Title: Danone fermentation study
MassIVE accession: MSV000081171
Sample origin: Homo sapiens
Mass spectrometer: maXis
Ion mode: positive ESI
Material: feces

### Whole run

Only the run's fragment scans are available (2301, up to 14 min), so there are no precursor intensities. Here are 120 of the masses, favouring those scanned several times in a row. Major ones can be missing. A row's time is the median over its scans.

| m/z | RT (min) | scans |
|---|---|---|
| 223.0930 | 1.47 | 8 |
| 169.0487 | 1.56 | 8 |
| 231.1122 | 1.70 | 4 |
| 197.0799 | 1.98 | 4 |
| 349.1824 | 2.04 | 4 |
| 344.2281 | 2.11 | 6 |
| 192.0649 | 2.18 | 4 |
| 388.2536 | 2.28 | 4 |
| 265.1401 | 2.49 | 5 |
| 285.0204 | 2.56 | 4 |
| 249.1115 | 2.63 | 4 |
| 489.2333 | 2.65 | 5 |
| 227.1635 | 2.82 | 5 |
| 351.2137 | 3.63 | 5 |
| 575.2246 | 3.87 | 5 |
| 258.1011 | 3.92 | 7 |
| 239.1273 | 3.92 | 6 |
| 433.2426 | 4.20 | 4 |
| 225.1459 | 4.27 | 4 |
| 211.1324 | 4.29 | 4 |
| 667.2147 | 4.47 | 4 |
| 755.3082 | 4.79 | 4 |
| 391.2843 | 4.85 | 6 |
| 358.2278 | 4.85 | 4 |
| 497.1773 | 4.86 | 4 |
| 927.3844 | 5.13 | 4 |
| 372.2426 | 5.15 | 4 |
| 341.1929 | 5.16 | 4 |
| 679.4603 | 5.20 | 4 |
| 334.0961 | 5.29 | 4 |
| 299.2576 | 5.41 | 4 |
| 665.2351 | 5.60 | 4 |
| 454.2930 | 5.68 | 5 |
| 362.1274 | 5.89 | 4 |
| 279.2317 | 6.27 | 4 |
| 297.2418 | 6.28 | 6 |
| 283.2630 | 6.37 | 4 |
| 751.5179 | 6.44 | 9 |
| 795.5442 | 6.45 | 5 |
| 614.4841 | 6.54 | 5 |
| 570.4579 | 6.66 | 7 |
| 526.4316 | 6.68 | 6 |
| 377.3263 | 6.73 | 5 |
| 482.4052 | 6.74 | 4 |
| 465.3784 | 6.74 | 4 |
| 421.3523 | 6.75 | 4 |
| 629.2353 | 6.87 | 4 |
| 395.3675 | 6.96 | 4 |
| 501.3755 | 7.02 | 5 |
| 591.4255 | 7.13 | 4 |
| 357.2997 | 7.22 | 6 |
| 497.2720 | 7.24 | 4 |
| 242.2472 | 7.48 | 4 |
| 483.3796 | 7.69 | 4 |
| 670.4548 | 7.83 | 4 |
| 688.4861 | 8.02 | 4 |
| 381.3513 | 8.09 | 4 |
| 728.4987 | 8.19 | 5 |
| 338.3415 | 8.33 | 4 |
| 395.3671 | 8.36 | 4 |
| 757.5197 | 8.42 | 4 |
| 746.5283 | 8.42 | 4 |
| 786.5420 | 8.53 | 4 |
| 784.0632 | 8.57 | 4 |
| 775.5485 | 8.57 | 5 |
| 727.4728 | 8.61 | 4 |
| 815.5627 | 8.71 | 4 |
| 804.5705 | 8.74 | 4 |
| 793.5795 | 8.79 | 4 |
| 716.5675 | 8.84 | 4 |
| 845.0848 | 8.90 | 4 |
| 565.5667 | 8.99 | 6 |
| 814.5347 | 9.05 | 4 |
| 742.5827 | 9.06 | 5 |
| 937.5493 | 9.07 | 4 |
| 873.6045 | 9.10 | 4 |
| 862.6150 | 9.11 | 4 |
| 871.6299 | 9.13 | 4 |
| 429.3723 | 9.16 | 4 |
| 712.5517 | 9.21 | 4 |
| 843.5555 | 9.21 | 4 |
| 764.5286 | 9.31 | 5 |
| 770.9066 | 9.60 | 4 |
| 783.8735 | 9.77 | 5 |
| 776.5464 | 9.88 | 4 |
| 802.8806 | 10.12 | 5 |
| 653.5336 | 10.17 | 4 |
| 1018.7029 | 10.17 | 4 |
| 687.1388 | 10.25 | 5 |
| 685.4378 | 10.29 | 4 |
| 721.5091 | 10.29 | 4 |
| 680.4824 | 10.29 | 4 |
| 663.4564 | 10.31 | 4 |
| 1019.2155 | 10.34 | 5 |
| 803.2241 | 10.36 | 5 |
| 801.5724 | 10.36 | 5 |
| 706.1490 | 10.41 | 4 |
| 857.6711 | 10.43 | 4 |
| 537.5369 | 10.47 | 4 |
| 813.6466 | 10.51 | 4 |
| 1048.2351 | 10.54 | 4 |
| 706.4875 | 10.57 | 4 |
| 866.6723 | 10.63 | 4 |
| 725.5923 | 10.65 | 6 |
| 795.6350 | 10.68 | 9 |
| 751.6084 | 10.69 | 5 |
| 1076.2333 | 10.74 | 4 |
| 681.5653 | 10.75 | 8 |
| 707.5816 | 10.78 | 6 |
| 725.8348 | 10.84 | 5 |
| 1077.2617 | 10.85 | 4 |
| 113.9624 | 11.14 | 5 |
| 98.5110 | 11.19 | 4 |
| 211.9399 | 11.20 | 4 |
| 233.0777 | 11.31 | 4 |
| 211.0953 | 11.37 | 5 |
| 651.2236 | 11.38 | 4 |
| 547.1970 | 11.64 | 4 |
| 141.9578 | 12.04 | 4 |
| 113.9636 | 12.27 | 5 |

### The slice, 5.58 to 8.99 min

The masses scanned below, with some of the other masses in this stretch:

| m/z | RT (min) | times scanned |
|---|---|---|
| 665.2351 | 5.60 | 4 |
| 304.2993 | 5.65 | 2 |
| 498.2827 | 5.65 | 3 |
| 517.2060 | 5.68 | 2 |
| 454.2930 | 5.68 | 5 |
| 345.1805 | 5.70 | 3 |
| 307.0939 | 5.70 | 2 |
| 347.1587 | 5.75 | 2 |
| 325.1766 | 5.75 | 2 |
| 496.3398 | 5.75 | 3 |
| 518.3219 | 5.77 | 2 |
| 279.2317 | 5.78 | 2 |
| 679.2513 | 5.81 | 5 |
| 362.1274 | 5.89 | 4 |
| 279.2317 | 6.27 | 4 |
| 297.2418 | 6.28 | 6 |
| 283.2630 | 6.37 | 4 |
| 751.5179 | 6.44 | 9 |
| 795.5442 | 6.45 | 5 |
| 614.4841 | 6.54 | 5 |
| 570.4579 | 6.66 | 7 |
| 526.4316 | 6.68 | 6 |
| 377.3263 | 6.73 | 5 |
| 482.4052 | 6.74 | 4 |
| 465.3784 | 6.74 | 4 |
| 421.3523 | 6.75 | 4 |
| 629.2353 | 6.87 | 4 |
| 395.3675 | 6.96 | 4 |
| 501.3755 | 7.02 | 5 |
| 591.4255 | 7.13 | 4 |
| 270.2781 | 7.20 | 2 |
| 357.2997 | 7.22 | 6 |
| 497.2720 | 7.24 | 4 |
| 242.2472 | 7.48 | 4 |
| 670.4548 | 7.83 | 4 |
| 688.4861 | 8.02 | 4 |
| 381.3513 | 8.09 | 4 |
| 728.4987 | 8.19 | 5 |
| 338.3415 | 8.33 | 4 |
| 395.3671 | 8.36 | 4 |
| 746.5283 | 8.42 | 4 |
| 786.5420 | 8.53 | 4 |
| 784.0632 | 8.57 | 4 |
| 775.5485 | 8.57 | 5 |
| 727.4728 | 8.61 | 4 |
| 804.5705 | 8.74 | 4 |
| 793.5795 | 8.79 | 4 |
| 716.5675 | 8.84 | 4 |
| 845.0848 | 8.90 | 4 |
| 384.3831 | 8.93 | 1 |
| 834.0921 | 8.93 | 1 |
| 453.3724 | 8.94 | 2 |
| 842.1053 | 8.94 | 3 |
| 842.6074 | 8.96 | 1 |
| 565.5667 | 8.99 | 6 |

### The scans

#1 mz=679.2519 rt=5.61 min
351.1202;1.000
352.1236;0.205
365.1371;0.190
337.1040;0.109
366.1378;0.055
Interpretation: Ion formula probably C38H40NaO10+. Estimated probability 0.60.
Peak formulas, by exact mass:
- m/z 337.1040 C18H18NaO5+
- m/z 365.1371 C22H21O5+

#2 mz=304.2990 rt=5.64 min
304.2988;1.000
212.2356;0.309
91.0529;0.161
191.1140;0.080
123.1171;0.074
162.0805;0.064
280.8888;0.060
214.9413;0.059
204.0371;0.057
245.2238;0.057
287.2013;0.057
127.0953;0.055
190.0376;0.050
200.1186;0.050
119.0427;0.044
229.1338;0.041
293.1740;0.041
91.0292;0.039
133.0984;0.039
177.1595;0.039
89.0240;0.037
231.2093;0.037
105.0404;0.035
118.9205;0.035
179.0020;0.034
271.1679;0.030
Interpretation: Tentatively Benzododecinium, CCCCCCCCCCCC[N+](C)(C)Cc1ccccc1 or a related isomer (C21H38N, [M]+).

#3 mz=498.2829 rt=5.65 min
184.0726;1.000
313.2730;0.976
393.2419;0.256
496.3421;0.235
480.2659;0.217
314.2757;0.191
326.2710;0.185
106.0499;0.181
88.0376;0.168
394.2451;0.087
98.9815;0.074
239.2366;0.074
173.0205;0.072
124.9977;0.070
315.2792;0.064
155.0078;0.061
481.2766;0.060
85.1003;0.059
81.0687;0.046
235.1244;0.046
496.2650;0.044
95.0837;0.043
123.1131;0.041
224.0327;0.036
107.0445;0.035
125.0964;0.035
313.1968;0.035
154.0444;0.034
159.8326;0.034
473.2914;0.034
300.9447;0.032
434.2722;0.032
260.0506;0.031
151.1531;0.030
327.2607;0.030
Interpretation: Tentatively the lipid LPS 16:0 (C22H44NO9P, [M+H]+). Estimated probability 0.67.
Peak formulas, by exact mass:
- m/z 81.0687 C6H9+
- m/z 85.1003 C6H13+
- m/z 106.0499 C3H8NO3+
- m/z 173.0205 C3H10O6P+
- m/z 184.0726 C5H15NO4P+
- m/z 239.2366 C16H31O+
- m/z 313.2730 C19H37O3+

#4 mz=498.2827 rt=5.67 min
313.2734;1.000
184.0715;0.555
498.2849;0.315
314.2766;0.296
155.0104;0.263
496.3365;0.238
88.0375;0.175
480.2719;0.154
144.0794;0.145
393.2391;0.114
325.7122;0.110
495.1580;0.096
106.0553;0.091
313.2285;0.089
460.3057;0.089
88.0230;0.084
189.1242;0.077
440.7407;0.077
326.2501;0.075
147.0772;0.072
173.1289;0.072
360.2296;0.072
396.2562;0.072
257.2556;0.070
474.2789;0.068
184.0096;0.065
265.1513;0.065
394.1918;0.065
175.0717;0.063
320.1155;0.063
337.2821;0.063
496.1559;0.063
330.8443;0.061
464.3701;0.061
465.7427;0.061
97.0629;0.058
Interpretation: Probably LPS 16:0, C22H44NO9P, as [M+H]+. Estimated probability 0.75.
Peak formulas, by exact mass:
- m/z 144.0794 C10H10N+
- m/z 155.0104 C3H8O5P+
- m/z 313.2734 C19H37O3+
- m/z 360.2296 C18H35NO4P+
- m/z 393.2391 C19H38O6P+
- m/z 480.2719 C22H43NO8P+
- m/z 498.2849 precursor

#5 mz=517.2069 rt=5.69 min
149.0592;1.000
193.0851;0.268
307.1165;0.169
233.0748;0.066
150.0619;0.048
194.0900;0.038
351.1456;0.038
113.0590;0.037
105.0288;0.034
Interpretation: Ion formula probably C27H33O10+. A better scan would help confirm this. Estimated probability 0.77.
Peak formulas, by exact mass:
- m/z 149.0592 C9H9O2+
- m/z 193.0851 C11H13O3+
- m/z 307.1165 C16H19O6+

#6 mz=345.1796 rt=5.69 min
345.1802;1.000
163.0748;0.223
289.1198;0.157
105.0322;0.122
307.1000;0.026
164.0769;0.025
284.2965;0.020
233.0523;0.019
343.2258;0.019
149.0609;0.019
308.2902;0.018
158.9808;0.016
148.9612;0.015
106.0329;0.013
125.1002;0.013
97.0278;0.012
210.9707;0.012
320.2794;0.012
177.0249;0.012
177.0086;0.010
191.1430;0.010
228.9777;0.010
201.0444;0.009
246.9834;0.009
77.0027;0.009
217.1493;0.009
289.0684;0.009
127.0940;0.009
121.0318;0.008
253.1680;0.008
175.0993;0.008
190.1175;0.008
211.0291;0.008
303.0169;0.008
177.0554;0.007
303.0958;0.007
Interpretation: C19H25N2O4+; most likely C19H24N2O4 as [M+H]+. No structure assigned. A better scan would help confirm this. Estimated probability 0.74.
Peak formulas, by exact mass:
- m/z 97.0278 C5H5O2+
- m/z 105.0322 C7H5O+
- m/z 163.0748 C10H11O2+
- m/z 191.1430 C13H19O+
- m/z 345.1802 precursor

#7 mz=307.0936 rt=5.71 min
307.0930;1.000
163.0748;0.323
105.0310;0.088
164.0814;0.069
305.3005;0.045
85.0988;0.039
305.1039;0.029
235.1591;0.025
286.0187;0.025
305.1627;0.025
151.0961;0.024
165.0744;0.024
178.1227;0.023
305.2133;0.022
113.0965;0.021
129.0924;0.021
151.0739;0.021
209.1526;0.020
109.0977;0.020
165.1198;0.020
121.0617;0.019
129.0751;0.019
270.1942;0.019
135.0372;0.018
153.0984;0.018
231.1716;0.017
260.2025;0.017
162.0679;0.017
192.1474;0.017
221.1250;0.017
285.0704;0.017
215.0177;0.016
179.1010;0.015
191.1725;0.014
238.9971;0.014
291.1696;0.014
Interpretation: Ion formula probably C17H16NaO4+. Estimated probability 0.86.
Peak formulas, by exact mass:
- m/z 105.0310 C5H6NaO+
- m/z 121.0617 C6H10NaO+
- m/z 151.0739 C9H11O2+
- m/z 163.0748 C10H11O2+
- m/z 307.0930 precursor
Candidates for C17H16O4 [M+Na]+, with the chance of each:
- CC(COC(=O)c1ccccc1)OC(=O)c1ccccc1, p=0.33
- 3-benzoyloxypropyl benzoate, O=C(OCCCOC(=O)c1ccccc1)c1ccccc1, p=0.10
- something else, p=0.57

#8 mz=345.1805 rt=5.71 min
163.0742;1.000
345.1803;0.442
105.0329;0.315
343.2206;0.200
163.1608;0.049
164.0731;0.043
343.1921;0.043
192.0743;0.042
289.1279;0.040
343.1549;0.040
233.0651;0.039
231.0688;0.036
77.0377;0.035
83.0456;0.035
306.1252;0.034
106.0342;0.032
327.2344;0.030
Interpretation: Ion formula probably C19H25N2O4+. A better scan would help confirm this. Estimated probability 0.90.
Peak formulas, by exact mass:
- m/z 105.0329 C7H5O+
- m/z 163.0742 C10H11O2+
- m/z 345.1803 precursor

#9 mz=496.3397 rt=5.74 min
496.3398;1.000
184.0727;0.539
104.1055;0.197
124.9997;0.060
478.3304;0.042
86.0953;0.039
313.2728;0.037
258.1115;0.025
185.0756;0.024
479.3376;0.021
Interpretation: [M+H]+ of LPC 16:0, C24H50NO7P (rule-based lipid annotation).
Peak formulas, by exact mass:
- m/z 86.0953 C5H12N+
- m/z 124.9997 C2H6O4P+
- m/z 184.0727 C5H15NO4P+
- m/z 313.2728 C19H37O3+
- m/z 496.3398 precursor

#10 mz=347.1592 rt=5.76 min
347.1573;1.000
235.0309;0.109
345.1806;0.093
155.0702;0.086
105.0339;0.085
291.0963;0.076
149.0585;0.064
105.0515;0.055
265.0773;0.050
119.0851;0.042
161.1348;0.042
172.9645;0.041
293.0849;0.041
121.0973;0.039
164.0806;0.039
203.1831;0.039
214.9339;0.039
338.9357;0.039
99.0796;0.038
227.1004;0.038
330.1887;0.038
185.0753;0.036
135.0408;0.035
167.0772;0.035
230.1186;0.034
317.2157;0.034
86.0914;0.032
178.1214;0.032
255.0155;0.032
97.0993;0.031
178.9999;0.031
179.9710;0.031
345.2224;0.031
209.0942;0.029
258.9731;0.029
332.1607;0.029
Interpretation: Ion formula probably C14H29NaO6P+. A better scan would help confirm this.

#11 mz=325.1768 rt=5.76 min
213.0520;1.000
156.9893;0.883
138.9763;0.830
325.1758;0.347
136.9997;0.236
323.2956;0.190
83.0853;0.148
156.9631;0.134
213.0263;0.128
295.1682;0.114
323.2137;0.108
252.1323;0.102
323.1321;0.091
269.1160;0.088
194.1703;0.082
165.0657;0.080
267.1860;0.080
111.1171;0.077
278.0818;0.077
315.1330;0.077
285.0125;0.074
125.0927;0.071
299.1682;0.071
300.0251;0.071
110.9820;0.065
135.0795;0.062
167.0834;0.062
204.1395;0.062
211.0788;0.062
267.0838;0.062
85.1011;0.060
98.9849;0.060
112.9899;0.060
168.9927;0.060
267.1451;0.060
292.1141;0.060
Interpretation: Ion formula probably C14H30O6P+. A better scan would help confirm this. Estimated probability 0.80.
Peak formulas, by exact mass:
- m/z 83.0853 C6H11+
- m/z 85.1011 C6H13+
- m/z 111.1171 C8H15+
- m/z 135.0795 C9H11O+
- m/z 136.9997 C3H6O4P+
- m/z 156.9893 C2H6O6P+
- m/z 167.0834 C6H16O3P+
- m/z 213.0520 C6H14O6P+
- m/z 325.1758 precursor

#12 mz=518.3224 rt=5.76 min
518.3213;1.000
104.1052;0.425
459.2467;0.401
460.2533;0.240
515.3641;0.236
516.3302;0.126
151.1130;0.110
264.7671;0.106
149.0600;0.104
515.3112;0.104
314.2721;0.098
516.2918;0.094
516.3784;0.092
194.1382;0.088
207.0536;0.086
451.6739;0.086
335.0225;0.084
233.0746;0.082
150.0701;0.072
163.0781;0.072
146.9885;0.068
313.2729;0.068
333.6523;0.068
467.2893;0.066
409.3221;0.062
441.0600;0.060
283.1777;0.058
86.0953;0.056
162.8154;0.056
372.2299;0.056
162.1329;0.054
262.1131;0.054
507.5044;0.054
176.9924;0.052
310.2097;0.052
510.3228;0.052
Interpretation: Appears at about the same time as scan 9, and together they fit one molecule, C24H50NO7P, as [M+H]+ there and [M+Na]+ here. That would make the ion C24H50NNaO7P+.

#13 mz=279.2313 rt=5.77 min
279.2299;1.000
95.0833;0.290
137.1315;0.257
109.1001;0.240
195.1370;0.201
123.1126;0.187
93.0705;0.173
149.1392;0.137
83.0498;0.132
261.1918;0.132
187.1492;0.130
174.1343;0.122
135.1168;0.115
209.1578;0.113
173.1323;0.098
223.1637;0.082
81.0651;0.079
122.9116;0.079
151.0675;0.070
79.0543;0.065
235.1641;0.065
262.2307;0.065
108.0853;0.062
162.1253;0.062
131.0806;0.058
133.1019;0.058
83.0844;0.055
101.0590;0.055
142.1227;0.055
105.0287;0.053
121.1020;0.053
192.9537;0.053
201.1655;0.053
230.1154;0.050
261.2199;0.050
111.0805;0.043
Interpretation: Ion formula C18H31O2+; adduct and structure open.

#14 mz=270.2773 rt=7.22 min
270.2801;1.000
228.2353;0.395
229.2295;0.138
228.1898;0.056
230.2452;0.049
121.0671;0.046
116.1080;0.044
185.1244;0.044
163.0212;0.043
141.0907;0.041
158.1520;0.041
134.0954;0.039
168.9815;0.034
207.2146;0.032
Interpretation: Not annotated.

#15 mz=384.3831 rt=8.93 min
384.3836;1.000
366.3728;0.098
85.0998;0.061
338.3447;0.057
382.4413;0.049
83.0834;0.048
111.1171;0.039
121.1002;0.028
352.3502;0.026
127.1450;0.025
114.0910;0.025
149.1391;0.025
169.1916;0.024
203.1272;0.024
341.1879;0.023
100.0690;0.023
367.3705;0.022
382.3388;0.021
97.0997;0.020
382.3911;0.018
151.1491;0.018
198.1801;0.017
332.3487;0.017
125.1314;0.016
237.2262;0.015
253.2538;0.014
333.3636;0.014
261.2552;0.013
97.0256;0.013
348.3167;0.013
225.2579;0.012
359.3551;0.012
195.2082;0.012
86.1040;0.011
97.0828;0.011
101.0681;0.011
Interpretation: Ion formula C24H50NO2+; adduct and structure open.

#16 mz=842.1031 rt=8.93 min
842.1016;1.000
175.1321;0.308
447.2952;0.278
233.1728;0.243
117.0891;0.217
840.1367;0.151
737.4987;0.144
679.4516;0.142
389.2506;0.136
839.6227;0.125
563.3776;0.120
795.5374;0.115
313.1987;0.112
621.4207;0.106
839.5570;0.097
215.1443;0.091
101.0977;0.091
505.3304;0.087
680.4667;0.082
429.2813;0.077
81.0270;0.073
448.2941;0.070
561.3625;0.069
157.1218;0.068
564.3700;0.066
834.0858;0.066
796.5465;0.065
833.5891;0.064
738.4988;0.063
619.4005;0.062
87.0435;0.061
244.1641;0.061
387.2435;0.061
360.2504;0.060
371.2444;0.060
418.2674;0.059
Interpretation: Fragments with one fitting formula: 157.1218 C9H17O2+, 87.0435 C4H7O2+.

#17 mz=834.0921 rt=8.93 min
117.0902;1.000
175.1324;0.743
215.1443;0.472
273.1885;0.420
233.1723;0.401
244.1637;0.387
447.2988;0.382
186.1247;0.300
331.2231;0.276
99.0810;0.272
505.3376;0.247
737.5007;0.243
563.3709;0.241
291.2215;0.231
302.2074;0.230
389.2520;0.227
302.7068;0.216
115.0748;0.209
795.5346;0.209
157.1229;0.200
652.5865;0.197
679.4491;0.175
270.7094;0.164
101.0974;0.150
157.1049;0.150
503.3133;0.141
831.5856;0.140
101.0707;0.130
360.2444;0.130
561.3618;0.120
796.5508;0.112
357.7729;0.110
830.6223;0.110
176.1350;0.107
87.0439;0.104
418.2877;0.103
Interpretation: Fragments with one fitting formula: 115.0748 C6H11O2+, 101.0707 C4H9N2O+, 87.0439 C4H7O2+.

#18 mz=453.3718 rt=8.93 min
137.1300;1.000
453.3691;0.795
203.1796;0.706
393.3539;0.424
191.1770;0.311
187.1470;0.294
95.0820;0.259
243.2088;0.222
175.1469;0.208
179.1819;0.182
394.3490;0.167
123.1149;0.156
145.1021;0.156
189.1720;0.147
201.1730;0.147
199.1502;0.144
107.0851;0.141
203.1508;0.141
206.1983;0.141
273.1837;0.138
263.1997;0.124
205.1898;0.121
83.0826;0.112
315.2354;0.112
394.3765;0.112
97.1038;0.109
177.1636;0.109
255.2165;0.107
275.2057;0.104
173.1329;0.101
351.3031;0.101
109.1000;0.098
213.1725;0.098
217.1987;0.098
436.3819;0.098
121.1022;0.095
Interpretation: Ion formula C31H49O2+; adduct and structure open. Much of the strong signal is not assigned to this ion.

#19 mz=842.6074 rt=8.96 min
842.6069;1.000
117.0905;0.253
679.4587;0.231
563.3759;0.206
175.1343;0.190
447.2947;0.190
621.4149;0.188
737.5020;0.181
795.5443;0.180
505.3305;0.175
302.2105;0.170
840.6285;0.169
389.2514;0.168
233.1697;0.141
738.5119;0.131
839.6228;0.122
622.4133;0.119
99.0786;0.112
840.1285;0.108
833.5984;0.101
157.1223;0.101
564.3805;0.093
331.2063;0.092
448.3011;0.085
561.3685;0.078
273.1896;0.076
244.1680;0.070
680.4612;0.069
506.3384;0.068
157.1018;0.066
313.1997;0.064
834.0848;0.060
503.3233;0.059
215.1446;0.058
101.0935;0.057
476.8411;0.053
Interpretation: Fragments with one fitting formula: 157.1223 C9H17O2+, 117.0905 C6H13O2+.

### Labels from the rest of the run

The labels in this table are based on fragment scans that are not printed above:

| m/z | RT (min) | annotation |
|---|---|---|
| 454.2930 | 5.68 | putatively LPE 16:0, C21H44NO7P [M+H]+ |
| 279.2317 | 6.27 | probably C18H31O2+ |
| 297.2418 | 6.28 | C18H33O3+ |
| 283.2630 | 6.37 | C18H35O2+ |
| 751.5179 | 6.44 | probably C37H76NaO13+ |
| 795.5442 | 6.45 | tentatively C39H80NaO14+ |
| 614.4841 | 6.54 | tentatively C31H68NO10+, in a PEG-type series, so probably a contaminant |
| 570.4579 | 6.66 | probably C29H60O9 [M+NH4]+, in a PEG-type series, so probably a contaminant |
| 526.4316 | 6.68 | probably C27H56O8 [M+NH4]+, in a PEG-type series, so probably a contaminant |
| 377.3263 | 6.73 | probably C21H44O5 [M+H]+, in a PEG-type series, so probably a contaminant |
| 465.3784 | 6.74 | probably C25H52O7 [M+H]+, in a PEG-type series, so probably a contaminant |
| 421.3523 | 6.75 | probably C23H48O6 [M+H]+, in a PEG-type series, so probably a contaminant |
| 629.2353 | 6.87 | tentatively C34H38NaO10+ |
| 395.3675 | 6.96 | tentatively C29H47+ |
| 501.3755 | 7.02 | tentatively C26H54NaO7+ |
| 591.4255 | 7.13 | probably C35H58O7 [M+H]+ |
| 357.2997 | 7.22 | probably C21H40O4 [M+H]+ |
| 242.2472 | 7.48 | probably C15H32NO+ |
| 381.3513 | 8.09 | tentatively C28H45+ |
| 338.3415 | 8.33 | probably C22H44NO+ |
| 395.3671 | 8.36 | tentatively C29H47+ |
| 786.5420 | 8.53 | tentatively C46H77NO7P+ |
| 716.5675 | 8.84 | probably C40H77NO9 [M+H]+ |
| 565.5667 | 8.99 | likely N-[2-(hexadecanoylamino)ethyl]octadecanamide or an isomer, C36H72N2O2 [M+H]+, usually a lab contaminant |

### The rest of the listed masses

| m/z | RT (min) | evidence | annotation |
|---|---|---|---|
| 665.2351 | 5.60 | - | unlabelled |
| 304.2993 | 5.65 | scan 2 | tentatively Benzododecinium or an isomer, C21H38N [M]+, usually a lab contaminant |
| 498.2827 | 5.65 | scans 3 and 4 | likely LPS 16:0, C22H44NO9P [M+H]+ |
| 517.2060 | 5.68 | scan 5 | tentatively C27H33O10+ |
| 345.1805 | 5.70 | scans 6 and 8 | probably C19H24N2O4 [M+H]+ |
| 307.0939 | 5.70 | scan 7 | tentatively C17H16NaO4+ |
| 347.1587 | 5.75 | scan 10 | tentatively C14H29NaO6P+ |
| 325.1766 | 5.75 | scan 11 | tentatively C14H30O6P+ |
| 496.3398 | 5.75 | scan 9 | LPC 16:0, C24H50NO7P [M+H]+ |
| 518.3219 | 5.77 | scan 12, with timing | probably [M+Na]+ of the molecule that gives 496.3398 (LPC 16:0) |
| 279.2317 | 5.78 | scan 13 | probably C18H31O2+ |
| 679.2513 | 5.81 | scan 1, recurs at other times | tentatively C38H40NaO10+ (perhaps background, or a peak's tail) |
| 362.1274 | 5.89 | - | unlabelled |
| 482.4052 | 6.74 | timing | probably [M+NH4]+ of the molecule that gives 465.3784 (C25H52O7), in a PEG-type series, so probably a contaminant |
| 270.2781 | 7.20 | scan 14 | unlabelled |
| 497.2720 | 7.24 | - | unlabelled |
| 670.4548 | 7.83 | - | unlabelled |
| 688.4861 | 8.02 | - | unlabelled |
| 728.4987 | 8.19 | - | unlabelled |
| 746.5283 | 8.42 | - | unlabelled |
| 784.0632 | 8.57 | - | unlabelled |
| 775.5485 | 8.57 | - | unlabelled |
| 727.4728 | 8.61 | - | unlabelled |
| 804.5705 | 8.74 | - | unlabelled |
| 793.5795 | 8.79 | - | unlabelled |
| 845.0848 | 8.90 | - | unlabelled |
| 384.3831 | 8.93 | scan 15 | probably C24H50NO2+ |
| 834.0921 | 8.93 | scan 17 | unlabelled |
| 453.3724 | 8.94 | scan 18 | probably C31H49O2+ (the spectrum may be mixed) |
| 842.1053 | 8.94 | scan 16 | unlabelled |
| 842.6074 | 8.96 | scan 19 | unlabelled |

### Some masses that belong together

- At 5.75 min, 2 masses probably come from one molecule, LPC 16:0 (C24H50NO7P): 496.3398 [M+H]+ and 518.3219 [M+Na]+.
- At 6.74 min, 2 masses probably come from one molecule, C25H52O7, in a PEG-type series, so probably a contaminant: 465.3784 [M+H]+ and 482.4052 [M+NH4]+.